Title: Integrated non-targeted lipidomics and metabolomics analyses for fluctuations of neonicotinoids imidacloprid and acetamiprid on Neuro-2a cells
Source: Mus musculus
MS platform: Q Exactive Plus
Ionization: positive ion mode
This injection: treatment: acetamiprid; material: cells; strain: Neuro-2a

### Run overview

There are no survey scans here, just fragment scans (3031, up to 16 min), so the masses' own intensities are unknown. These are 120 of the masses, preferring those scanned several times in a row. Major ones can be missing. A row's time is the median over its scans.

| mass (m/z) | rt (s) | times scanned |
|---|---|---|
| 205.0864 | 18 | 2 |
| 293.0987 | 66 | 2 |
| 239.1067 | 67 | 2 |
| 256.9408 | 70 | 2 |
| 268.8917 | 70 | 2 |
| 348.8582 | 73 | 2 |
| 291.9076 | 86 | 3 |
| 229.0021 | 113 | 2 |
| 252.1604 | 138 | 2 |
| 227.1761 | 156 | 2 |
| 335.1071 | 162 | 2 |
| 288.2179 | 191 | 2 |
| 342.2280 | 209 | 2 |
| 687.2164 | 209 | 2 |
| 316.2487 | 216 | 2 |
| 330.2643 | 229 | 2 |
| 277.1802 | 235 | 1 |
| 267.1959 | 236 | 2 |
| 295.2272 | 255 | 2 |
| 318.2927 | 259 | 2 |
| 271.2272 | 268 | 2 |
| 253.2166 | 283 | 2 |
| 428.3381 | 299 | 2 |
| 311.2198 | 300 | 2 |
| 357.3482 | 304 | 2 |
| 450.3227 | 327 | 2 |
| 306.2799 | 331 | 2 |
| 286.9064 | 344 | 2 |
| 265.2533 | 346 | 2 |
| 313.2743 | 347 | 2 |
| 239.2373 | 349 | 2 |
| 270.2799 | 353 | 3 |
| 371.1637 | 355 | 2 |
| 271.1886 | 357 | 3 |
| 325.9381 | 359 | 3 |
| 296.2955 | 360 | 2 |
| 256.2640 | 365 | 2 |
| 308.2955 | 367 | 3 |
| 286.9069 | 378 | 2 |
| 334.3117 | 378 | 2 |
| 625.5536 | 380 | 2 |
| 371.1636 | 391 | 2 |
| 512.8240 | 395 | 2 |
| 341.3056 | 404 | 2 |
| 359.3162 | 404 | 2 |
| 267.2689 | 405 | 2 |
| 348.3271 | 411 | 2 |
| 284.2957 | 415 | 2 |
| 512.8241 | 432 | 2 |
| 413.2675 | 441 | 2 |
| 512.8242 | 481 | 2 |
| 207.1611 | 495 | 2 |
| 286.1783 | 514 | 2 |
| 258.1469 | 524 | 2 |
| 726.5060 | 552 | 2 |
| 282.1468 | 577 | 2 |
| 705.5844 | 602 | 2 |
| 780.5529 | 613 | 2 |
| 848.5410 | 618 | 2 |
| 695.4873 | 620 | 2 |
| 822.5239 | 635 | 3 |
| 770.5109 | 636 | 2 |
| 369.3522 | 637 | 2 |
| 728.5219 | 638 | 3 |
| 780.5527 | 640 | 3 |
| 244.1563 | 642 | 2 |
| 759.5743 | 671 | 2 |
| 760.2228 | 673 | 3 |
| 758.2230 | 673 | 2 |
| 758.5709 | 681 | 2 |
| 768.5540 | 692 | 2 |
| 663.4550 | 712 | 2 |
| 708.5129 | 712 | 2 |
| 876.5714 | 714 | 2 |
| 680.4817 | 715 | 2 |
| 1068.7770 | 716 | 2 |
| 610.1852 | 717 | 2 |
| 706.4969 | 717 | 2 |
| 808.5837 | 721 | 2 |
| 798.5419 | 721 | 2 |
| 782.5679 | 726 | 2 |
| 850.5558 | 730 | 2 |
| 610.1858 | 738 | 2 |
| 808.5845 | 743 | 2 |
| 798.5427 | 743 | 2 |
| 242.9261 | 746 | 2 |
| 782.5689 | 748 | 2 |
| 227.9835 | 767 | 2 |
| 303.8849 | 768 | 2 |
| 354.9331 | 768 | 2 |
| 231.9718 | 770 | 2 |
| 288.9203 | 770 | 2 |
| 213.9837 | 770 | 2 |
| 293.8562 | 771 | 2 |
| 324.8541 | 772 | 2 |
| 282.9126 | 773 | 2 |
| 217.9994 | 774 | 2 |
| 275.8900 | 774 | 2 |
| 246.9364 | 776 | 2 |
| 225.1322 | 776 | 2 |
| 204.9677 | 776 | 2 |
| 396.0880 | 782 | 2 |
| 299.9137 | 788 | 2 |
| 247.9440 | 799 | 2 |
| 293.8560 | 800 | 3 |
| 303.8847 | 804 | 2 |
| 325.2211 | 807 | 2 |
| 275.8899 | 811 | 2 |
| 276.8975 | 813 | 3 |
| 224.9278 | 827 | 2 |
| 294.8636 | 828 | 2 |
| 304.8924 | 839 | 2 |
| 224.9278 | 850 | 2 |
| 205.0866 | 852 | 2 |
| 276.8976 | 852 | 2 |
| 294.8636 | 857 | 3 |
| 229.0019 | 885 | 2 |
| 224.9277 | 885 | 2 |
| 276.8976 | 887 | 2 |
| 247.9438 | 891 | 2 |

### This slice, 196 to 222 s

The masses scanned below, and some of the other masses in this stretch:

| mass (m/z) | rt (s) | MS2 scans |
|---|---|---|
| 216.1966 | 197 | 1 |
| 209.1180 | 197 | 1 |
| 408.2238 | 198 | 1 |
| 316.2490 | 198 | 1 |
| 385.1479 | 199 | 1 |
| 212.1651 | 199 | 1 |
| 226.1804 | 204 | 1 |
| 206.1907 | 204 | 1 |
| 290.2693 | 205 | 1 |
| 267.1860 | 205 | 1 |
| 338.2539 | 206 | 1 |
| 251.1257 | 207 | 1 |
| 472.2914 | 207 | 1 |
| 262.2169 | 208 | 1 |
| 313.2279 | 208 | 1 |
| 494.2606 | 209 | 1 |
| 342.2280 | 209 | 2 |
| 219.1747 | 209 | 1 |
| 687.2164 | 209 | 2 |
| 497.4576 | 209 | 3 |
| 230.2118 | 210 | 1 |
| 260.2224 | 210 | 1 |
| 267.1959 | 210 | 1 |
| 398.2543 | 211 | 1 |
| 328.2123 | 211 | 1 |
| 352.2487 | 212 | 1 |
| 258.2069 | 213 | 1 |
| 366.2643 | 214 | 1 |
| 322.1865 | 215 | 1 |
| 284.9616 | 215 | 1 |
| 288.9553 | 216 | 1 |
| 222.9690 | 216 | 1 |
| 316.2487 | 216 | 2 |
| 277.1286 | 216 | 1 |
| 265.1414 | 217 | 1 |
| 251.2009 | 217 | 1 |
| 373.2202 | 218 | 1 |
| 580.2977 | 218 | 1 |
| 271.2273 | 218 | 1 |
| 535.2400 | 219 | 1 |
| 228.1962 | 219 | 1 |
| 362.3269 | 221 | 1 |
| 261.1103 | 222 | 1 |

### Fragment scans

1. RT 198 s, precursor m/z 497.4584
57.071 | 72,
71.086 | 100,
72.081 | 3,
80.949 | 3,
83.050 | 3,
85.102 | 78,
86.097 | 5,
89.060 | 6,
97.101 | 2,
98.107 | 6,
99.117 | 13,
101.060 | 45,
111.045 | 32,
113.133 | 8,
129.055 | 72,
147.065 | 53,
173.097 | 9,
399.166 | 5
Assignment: Low-mass fragments fit 129.055 C6H9O3+, 113.133 C8H17+, 111.045 C6H7O2+, 101.060 C5H9O2+, 99.117 C7H15+, 89.060 C4H9O2+, 86.097 C5H12N+, 85.102 C6H13+, 71.086 C5H11+.

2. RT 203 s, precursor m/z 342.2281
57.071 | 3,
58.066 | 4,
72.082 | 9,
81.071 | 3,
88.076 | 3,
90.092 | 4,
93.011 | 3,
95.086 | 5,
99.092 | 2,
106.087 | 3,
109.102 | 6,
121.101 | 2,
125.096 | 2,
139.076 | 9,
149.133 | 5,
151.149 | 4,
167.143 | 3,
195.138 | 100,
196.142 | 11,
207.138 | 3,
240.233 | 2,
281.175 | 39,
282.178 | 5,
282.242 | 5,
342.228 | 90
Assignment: Ion formula probably C18H32NO5+. A better scan would help confirm this. Estimated probability 0.76.
Peak formulas, by exact mass:
- 72.082 C4H10N+
- 95.086 C7H11+
- 109.102 C8H13+
- 139.076 C8H11O2+
- 149.133 C11H17+
- 151.149 C11H19+
- 195.138 C12H19O2+
- 281.175 C16H25O4+ (loss of C2H7NO)
- 342.228 C18H32NO5+ (precursor)

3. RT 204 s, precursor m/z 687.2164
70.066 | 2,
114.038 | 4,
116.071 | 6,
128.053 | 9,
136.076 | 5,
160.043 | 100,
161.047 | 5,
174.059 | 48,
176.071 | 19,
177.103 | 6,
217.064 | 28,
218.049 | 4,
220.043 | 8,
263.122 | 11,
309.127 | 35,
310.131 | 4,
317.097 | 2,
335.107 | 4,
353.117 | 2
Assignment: Tentatively CC1(C)SC(C(NC(=O)Cc2ccccc2)C(=O)N2C(C(NC(=O)Cc3ccccc3)C(=O)O)SC(C)(C)C2C(=O)O)NC1C(=O)O or a related isomer (C32H38N4O9S2, [M+H]+). Estimated probability 0.68.
Peak formulas, by exact mass:
- 114.038 C5H8NS+
- 116.071 C5H10NO2+
- 128.053 C6H10NS+
- 136.076 C8H10NO+
- 160.043 C6H10NO2S+
- 174.059 C7H12NO2S+
- 176.071 C10H10NO2+
- 177.103 C10H13N2O+
- 263.122 C14H19N2OS+

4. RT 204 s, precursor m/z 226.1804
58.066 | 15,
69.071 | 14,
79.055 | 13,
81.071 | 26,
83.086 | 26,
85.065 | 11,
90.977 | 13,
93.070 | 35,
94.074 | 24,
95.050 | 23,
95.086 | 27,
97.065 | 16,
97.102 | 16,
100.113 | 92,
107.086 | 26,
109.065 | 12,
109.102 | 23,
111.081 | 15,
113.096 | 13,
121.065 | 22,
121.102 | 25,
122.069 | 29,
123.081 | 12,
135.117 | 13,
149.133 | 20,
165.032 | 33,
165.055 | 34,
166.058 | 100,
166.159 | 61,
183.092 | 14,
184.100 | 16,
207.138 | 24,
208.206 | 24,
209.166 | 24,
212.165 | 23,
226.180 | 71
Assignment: Ion formula C13H24NO2+; adduct and structure open. A better scan would help confirm this. Estimated probability 0.96.
Peak formulas, by exact mass:
- 58.066 C3H8N+
- 69.071 C5H9+
- 79.055 C6H7+
- 81.071 C6H9+
- 83.086 C6H11+
- 85.065 C5H9O+
- 93.070 C7H9+
- 95.050 C6H7O+
- 95.086 C7H11+
- 97.065 C6H9O+
- 97.102 C7H13+
- 100.113 C6H14N+
- 107.086 C8H11+
- 109.065 C7H9O+
- 109.102 C8H13+
- 111.081 C7H11O+
- 113.096 C7H13O+
- 121.065 C8H9O+
- 121.102 C9H13+
- 123.081 C8H11O+
- 135.117 C10H15+ (loss of C3H9NO2)
- 149.133 C11H17+ (loss of C2H7NO2)
- 166.159 C11H20N+ (loss of C2H4O2)
- 212.165 C12H22NO2+ (loss of CH2)
- 226.180 C13H24NO2+ (precursor)
Chance of each structure:
- 8% 13-amino-13-oxotridecanoic acid, NC(=O)CCCCCCCCCCCC(=O)O as [M+H-H2O]+ (in silico)
- 3% azacyclotetradecane-2,14-dione, O=C1CCCCCCCCCCCC(=O)N1 as [M+H]+
- 3% 12-(methylamino)-12-oxododecanoic acid, CNC(=O)CCCCCCCCCCC(=O)O as [M+H-H2O]+
- 86% other

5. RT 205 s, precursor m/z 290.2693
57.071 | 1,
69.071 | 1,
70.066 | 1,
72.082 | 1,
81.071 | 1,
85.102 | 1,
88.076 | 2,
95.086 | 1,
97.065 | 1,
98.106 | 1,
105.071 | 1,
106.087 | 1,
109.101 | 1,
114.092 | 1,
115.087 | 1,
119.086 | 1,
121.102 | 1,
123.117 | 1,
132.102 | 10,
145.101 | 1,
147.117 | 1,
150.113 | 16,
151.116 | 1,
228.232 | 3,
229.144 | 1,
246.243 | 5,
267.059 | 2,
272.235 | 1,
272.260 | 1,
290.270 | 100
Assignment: Ion formula C16H36NO3+; adduct and structure open. Estimated probability 1.00.
Peak formulas, by exact mass:
- 57.071 C4H9+
- 69.071 C5H9+
- 70.066 C4H8N+
- 72.082 C4H10N+
- 81.071 C6H9+
- 85.102 C6H13+
- 88.076 C4H10NO+
- 95.086 C7H11+
- 97.065 C6H9O+
- 105.071 C8H9+
- 106.087 C4H12NO2+
- 109.101 C8H13+
- 114.092 C6H12NO+
- 119.086 C9H11+
- 121.102 C9H13+
- 123.117 C9H15+
- 132.102 C6H14NO2+
- 147.117 C11H15+
- 150.113 C6H16NO3+
- 228.232 C14H30NO+ (loss of C2H6O2)
- 246.243 C14H32NO2+ (loss of C2H4O)
- 272.260 C16H34NO2+ (loss of H2O)
- 290.270 C16H36NO3+ (precursor)

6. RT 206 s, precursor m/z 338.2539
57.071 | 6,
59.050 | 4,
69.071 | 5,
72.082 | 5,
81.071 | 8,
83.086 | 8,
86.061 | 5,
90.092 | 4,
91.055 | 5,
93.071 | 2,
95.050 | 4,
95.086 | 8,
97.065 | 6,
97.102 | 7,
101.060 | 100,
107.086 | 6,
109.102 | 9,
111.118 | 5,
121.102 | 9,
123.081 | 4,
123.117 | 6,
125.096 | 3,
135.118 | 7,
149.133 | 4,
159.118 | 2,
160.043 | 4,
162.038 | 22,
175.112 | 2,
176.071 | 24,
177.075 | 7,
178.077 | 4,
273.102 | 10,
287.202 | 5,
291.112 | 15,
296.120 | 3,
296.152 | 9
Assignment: Low-mass fragments fit 135.118 C10H15+, 123.117 C9H15+, 121.102 C9H13+, 111.118 C8H15+, 109.102 C8H13+, 107.086 C8H11+, 101.060 C5H9O2+, 97.102 C7H13+, 97.065 C6H9O+, 95.086 C7H11+, 86.061 C4H8NO+, 83.086 C6H11+, 81.071 C6H9+, 69.071 C5H9+. Formula candidates: C16H36NO6+ 0.29.

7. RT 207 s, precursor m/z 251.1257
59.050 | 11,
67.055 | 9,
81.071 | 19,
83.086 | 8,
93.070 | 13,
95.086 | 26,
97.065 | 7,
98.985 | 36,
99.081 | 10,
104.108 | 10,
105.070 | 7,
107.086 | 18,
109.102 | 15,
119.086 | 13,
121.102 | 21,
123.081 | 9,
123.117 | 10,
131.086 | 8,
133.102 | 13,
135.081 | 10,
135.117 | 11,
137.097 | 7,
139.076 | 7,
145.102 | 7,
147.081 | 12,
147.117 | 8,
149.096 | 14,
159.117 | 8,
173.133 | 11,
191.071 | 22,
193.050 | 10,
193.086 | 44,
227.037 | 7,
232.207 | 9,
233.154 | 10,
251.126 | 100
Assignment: Ion formula probably C12H20NaO4+. The call may need more than this one scan. Estimated probability 0.60.
Peak formulas, by exact mass:
- 59.050 C3H7O+
- 67.055 C5H7+
- 81.071 C6H9+
- 83.086 C6H11+
- 93.070 C7H9+
- 95.086 C7H11+
- 97.065 C6H9O+
- 99.081 C6H11O+
- 105.070 C8H9+
- 107.086 C8H11+
- 109.102 C8H13+
- 119.086 C9H11+
- 121.102 C9H13+
- 123.081 C8H11O+
- 123.117 C9H15+
- 131.086 C10H11+
- 133.102 C10H13+
- 135.081 C9H11O+
- 135.117 C10H15+
- 137.097 C9H13O+
- 139.076 C8H11O2+
- 145.102 C11H13+
- 147.081 C10H11O+
- 147.117 C11H15+
- 149.096 C10H13O+
- 251.126 C12H20NaO4+ (precursor)

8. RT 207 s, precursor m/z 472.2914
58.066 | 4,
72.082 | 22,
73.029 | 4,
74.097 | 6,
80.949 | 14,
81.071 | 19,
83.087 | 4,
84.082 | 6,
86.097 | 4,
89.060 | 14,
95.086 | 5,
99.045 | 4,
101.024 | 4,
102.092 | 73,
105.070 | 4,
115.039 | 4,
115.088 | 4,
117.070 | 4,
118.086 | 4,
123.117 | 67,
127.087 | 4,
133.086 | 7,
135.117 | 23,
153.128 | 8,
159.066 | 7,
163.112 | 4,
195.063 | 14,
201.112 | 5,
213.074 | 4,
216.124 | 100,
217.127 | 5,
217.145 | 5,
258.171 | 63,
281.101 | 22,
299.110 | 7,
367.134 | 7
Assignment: Formula candidates: C24H42NO8+ 0.69. If C24H42NO8+: assigned product ions: 258.171 C13H24NO4+, 217.145 C11H21O4+, 216.124 C10H18NO4+, 163.112 C11H15O+, 159.066 C7H11O4+, 153.128 C10H17O+, 135.117 C10H15+, 133.086 C6H13O3+, 123.117 C9H15+, 117.070 C9H9+, 115.039 C5H7O3+, 105.070 C8H9+, 95.086 C7H11+, 89.060 C4H9O2+, 83.087 C6H11+, 81.071 C6H9+, 73.029 C3H5O2+.

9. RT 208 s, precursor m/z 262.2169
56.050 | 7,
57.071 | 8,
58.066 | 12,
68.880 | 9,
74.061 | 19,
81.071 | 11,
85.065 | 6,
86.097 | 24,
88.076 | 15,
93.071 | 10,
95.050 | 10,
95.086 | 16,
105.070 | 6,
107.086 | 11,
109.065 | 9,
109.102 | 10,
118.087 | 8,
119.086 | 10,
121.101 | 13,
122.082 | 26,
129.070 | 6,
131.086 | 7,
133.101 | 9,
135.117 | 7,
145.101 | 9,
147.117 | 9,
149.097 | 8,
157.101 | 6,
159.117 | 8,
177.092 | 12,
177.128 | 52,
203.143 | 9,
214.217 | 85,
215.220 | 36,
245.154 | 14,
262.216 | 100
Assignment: Ion formula C17H28NO+; adduct and structure open. Estimated probability 0.96.
Peak formulas, by exact mass:
- 56.050 C3H6N+
- 57.071 C4H9+
- 58.066 C3H8N+
- 74.061 C3H8NO+
- 81.071 C6H9+
- 85.065 C5H9O+
- 86.097 C5H12N+
- 88.076 C4H10NO+
- 93.071 C7H9+
- 95.050 C6H7O+
- 95.086 C7H11+
- 105.070 C8H9+
- 107.086 C8H11+
- 109.065 C7H9O+
- 109.102 C8H13+
- 119.086 C9H11+
- 121.101 C9H13+
- 129.070 C10H9+
- 131.086 C10H11+
- 133.101 C10H13+
- 135.117 C10H15+
- 145.101 C11H13+
- 147.117 C11H15+
- 149.097 C10H13O+
- 159.117 C12H15+
- 177.128 C12H17O+ (loss of C5H11N)
- 203.143 C14H19O+ (loss of C3H9N)
- 262.216 C17H28NO+ (precursor)

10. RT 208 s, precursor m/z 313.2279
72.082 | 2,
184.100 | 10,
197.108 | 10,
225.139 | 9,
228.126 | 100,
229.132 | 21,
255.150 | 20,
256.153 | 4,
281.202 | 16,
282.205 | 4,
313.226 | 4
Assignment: C20H29N2O+; most likely C20H28N2O as [M+H]+. No structure assigned. Estimated probability 0.95.
Peak formulas, by exact mass:
- 184.100 C12H12N2+•
- 197.108 C13H13N2+
- 225.139 C15H17N2+ (loss of C5H12O)
- 228.126 C14H16N2O+•
- 255.150 C16H19N2O+ (loss of C4H10)
- 281.202 C19H25N2+ (loss of CH4O)
- 313.226 C20H29N2O+ (precursor)

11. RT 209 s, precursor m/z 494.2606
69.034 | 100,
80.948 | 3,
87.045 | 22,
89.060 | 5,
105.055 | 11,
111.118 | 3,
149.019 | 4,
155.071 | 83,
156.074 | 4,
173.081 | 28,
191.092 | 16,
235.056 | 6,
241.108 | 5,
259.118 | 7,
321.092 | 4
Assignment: C22H40NO11+; most likely C22H36O11 as [M+NH4]+. No structure assigned. Estimated probability 0.97. Likely class: Carboxylic acids and derivatives.
Peak formulas, by exact mass:
- 69.034 C4H5O+
- 87.045 C4H7O2+
- 89.060 C4H9O2+
- 105.055 C4H9O3+
- 155.071 C8H11O3+
- 173.081 C8H13O4+
- 191.092 C8H15O5+
- 241.108 C12H17O5+
- 259.118 C12H19O6+
Chance of each structure for C22H36O11 [M+NH4]+:
- 19% CCOC(=O)CC(C)OC(=O)CC(C)OC(=O)CC(C)OC(=O)CC(C)OC(=O)CC(C)O (in silico)
- 81% other

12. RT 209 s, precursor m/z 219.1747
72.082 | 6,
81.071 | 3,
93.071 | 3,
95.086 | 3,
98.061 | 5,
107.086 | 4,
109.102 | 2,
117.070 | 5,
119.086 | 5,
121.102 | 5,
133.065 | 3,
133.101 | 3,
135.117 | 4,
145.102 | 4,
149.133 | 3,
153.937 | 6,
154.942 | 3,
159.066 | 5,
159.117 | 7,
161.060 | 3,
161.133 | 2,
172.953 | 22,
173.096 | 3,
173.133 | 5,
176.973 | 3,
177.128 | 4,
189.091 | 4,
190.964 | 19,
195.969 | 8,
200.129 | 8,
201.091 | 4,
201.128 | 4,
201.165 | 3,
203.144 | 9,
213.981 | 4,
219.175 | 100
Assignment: C15H23O+; most likely C15H22O as [M+H]+. No structure assigned.

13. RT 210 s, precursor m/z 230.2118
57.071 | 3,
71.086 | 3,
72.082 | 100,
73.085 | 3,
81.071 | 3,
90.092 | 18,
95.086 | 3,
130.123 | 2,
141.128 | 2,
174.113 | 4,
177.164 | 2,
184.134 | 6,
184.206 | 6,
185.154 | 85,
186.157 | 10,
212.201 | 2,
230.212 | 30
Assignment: C13H28NO2+; most likely C13H27NO2 as [M+H]+. No structure assigned. Estimated probability 0.85.
Peak formulas, by exact mass:
- 72.082 C4H10N+
- 90.092 C4H12NO+
- 184.206 C12H26N+ (loss of CH2O2)
- 185.154 C11H21O2+ (loss of C2H7N)
- 230.212 C13H28NO2+ (precursor)

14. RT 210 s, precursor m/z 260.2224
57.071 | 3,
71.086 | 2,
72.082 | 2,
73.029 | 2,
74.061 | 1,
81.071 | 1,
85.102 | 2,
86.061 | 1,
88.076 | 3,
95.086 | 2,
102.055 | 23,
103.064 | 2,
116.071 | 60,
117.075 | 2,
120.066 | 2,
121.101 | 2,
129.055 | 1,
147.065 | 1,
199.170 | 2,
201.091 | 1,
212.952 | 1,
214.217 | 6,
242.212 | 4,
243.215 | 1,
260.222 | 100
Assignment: C14H30NO3+; most likely C14H29NO3 as [M+H]+. No structure assigned. Estimated probability 0.87.
Peak formulas, by exact mass:
- 57.071 C4H9+
- 88.076 C4H10NO+
- 102.055 C4H8NO2+
- 116.071 C5H10NO2+
- 214.217 C13H28NO+ (loss of CH2O2)
- 242.212 C14H28NO2+ (loss of H2O)
- 260.222 C14H30NO3+ (precursor)

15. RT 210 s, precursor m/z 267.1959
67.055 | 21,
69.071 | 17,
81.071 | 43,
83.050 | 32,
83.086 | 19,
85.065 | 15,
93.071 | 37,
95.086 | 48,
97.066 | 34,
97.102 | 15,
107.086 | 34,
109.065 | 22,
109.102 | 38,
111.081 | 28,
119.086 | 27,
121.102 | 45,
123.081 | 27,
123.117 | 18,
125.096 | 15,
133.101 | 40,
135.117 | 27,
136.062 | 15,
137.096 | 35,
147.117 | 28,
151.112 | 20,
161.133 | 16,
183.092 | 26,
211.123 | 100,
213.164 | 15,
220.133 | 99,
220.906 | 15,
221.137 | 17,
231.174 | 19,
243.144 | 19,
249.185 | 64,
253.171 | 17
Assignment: Precursor loses H2O to 249.185, 2 H2O to 231.174, 3 H2O to 213.164. Low-mass fragments fit 161.133 C12H17+, 147.117 C11H15+, 135.117 C10H15+, 133.101 C10H13+, 123.117 C9H15+, 123.081 C8H11O+, 121.102 C9H13+, 119.086 C9H11+, 111.081 C7H11O+, 109.102 C8H13+, 109.065 C7H9O+, 107.086 C8H11+, 97.102 C7H13+, 97.066 C6H9O+, 95.086 C7H11+, 93.071 C7H9+, 85.065 C5H9O+, 83.086 C6H11+, 83.050 C5H7O+, 81.071 C6H9+, 69.071 C5H9+, 67.055 C5H7+.

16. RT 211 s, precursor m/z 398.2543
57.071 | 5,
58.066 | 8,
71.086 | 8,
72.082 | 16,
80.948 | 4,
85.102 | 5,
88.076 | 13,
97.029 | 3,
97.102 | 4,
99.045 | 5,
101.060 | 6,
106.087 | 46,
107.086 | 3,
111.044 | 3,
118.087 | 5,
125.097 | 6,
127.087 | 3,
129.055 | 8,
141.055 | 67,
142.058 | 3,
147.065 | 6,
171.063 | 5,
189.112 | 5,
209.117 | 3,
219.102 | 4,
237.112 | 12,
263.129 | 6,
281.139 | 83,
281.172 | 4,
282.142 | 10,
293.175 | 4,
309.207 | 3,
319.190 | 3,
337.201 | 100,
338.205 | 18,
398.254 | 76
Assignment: Ion formula probably C21H36NO6+. A better scan would help confirm this. Estimated probability 0.71.
Peak formulas, by exact mass:
- 57.071 C4H9+
- 58.066 C3H8N+
- 71.086 C5H11+
- 72.082 C4H10N+
- 85.102 C6H13+
- 88.076 C4H10NO+
- 99.045 C5H7O2+
- 101.060 C5H9O2+
- 106.087 C4H12NO2+
- 118.087 C5H12NO2+
- 125.097 C8H13O+
- 129.055 C6H9O3+
- 141.055 C7H9O3+
- 147.065 C6H11O4+
- 281.139 C15H21O5+
- 337.201 C19H29O5+ (loss of C2H7NO)
- 398.254 C21H36NO6+ (precursor)

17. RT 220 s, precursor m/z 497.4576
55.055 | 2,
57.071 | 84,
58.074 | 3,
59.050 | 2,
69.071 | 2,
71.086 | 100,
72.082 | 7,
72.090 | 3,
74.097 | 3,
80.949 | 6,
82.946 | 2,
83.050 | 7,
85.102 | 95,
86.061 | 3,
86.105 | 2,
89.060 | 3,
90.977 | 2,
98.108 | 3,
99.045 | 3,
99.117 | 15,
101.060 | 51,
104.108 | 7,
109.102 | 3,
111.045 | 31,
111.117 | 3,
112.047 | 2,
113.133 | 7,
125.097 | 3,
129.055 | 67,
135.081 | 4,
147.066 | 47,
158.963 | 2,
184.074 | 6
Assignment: Low-mass fragments fit 129.055 C6H9O3+, 113.133 C8H17+, 111.045 C6H7O2+, 104.108 C5H14NO+, 101.060 C5H9O2+, 99.117 C7H15+, 85.102 C6H13+, 83.050 C5H7O+, 72.082 C4H10N+, 71.086 C5H11+.

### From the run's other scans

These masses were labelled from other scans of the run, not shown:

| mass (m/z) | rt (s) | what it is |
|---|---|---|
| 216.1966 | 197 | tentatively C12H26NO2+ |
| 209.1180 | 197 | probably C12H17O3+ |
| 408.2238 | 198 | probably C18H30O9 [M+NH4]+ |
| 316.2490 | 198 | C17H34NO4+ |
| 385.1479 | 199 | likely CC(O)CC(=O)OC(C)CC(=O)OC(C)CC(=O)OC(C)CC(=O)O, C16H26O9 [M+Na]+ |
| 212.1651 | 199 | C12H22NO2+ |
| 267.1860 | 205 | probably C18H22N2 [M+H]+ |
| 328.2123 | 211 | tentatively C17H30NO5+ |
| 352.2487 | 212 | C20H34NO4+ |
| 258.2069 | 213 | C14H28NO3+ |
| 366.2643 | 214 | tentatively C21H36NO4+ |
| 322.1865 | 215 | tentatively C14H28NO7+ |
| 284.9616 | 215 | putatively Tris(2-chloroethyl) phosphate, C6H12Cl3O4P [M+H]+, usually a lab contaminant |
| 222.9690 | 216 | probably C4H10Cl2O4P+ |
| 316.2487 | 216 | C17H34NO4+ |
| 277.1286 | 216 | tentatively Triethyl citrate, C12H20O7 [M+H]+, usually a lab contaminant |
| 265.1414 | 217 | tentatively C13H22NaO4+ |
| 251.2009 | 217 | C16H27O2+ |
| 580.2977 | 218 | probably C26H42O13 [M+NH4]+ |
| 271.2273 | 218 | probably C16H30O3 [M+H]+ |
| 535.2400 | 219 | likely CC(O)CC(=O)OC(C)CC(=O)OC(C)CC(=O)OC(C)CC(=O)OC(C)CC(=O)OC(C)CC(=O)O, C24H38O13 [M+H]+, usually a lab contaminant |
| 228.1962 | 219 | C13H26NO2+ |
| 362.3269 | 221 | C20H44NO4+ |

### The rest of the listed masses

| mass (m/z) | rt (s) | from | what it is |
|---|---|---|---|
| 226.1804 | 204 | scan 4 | probably C13H24NO2+ |
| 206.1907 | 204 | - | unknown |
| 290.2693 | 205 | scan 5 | C16H36NO3+ |
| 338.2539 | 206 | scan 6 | unknown |
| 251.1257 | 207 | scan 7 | tentatively C12H20NaO4+ |
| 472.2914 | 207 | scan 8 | unknown |
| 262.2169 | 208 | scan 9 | C17H28NO+ |
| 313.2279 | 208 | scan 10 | probably C20H28N2O [M+H]+ |
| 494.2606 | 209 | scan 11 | probably C22H36O11 [M+NH4]+ |
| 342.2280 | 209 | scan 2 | tentatively C18H32NO5+ |
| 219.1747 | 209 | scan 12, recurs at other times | probably C15H22O [M+H]+ (perhaps background, or a peak's tail) |
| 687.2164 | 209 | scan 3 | tentatively CC1(C)SC(C(NC(=O)Cc2ccccc2)C(=O)N2C(C(NC(=O)Cc3ccccc3)C(=O)O)SC(C)(C)C2C(=O)O)NC1C(=O)O or an isomer, C32H38N4O9S2 [M+H]+ |
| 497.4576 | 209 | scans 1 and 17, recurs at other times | unknown (perhaps background, or a peak's tail) |
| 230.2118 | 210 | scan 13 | probably C13H27NO2 [M+H]+ |
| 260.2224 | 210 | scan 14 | probably C14H29NO3 [M+H]+ |
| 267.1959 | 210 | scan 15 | unknown |
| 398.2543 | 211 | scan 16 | tentatively C21H36NO6+ |
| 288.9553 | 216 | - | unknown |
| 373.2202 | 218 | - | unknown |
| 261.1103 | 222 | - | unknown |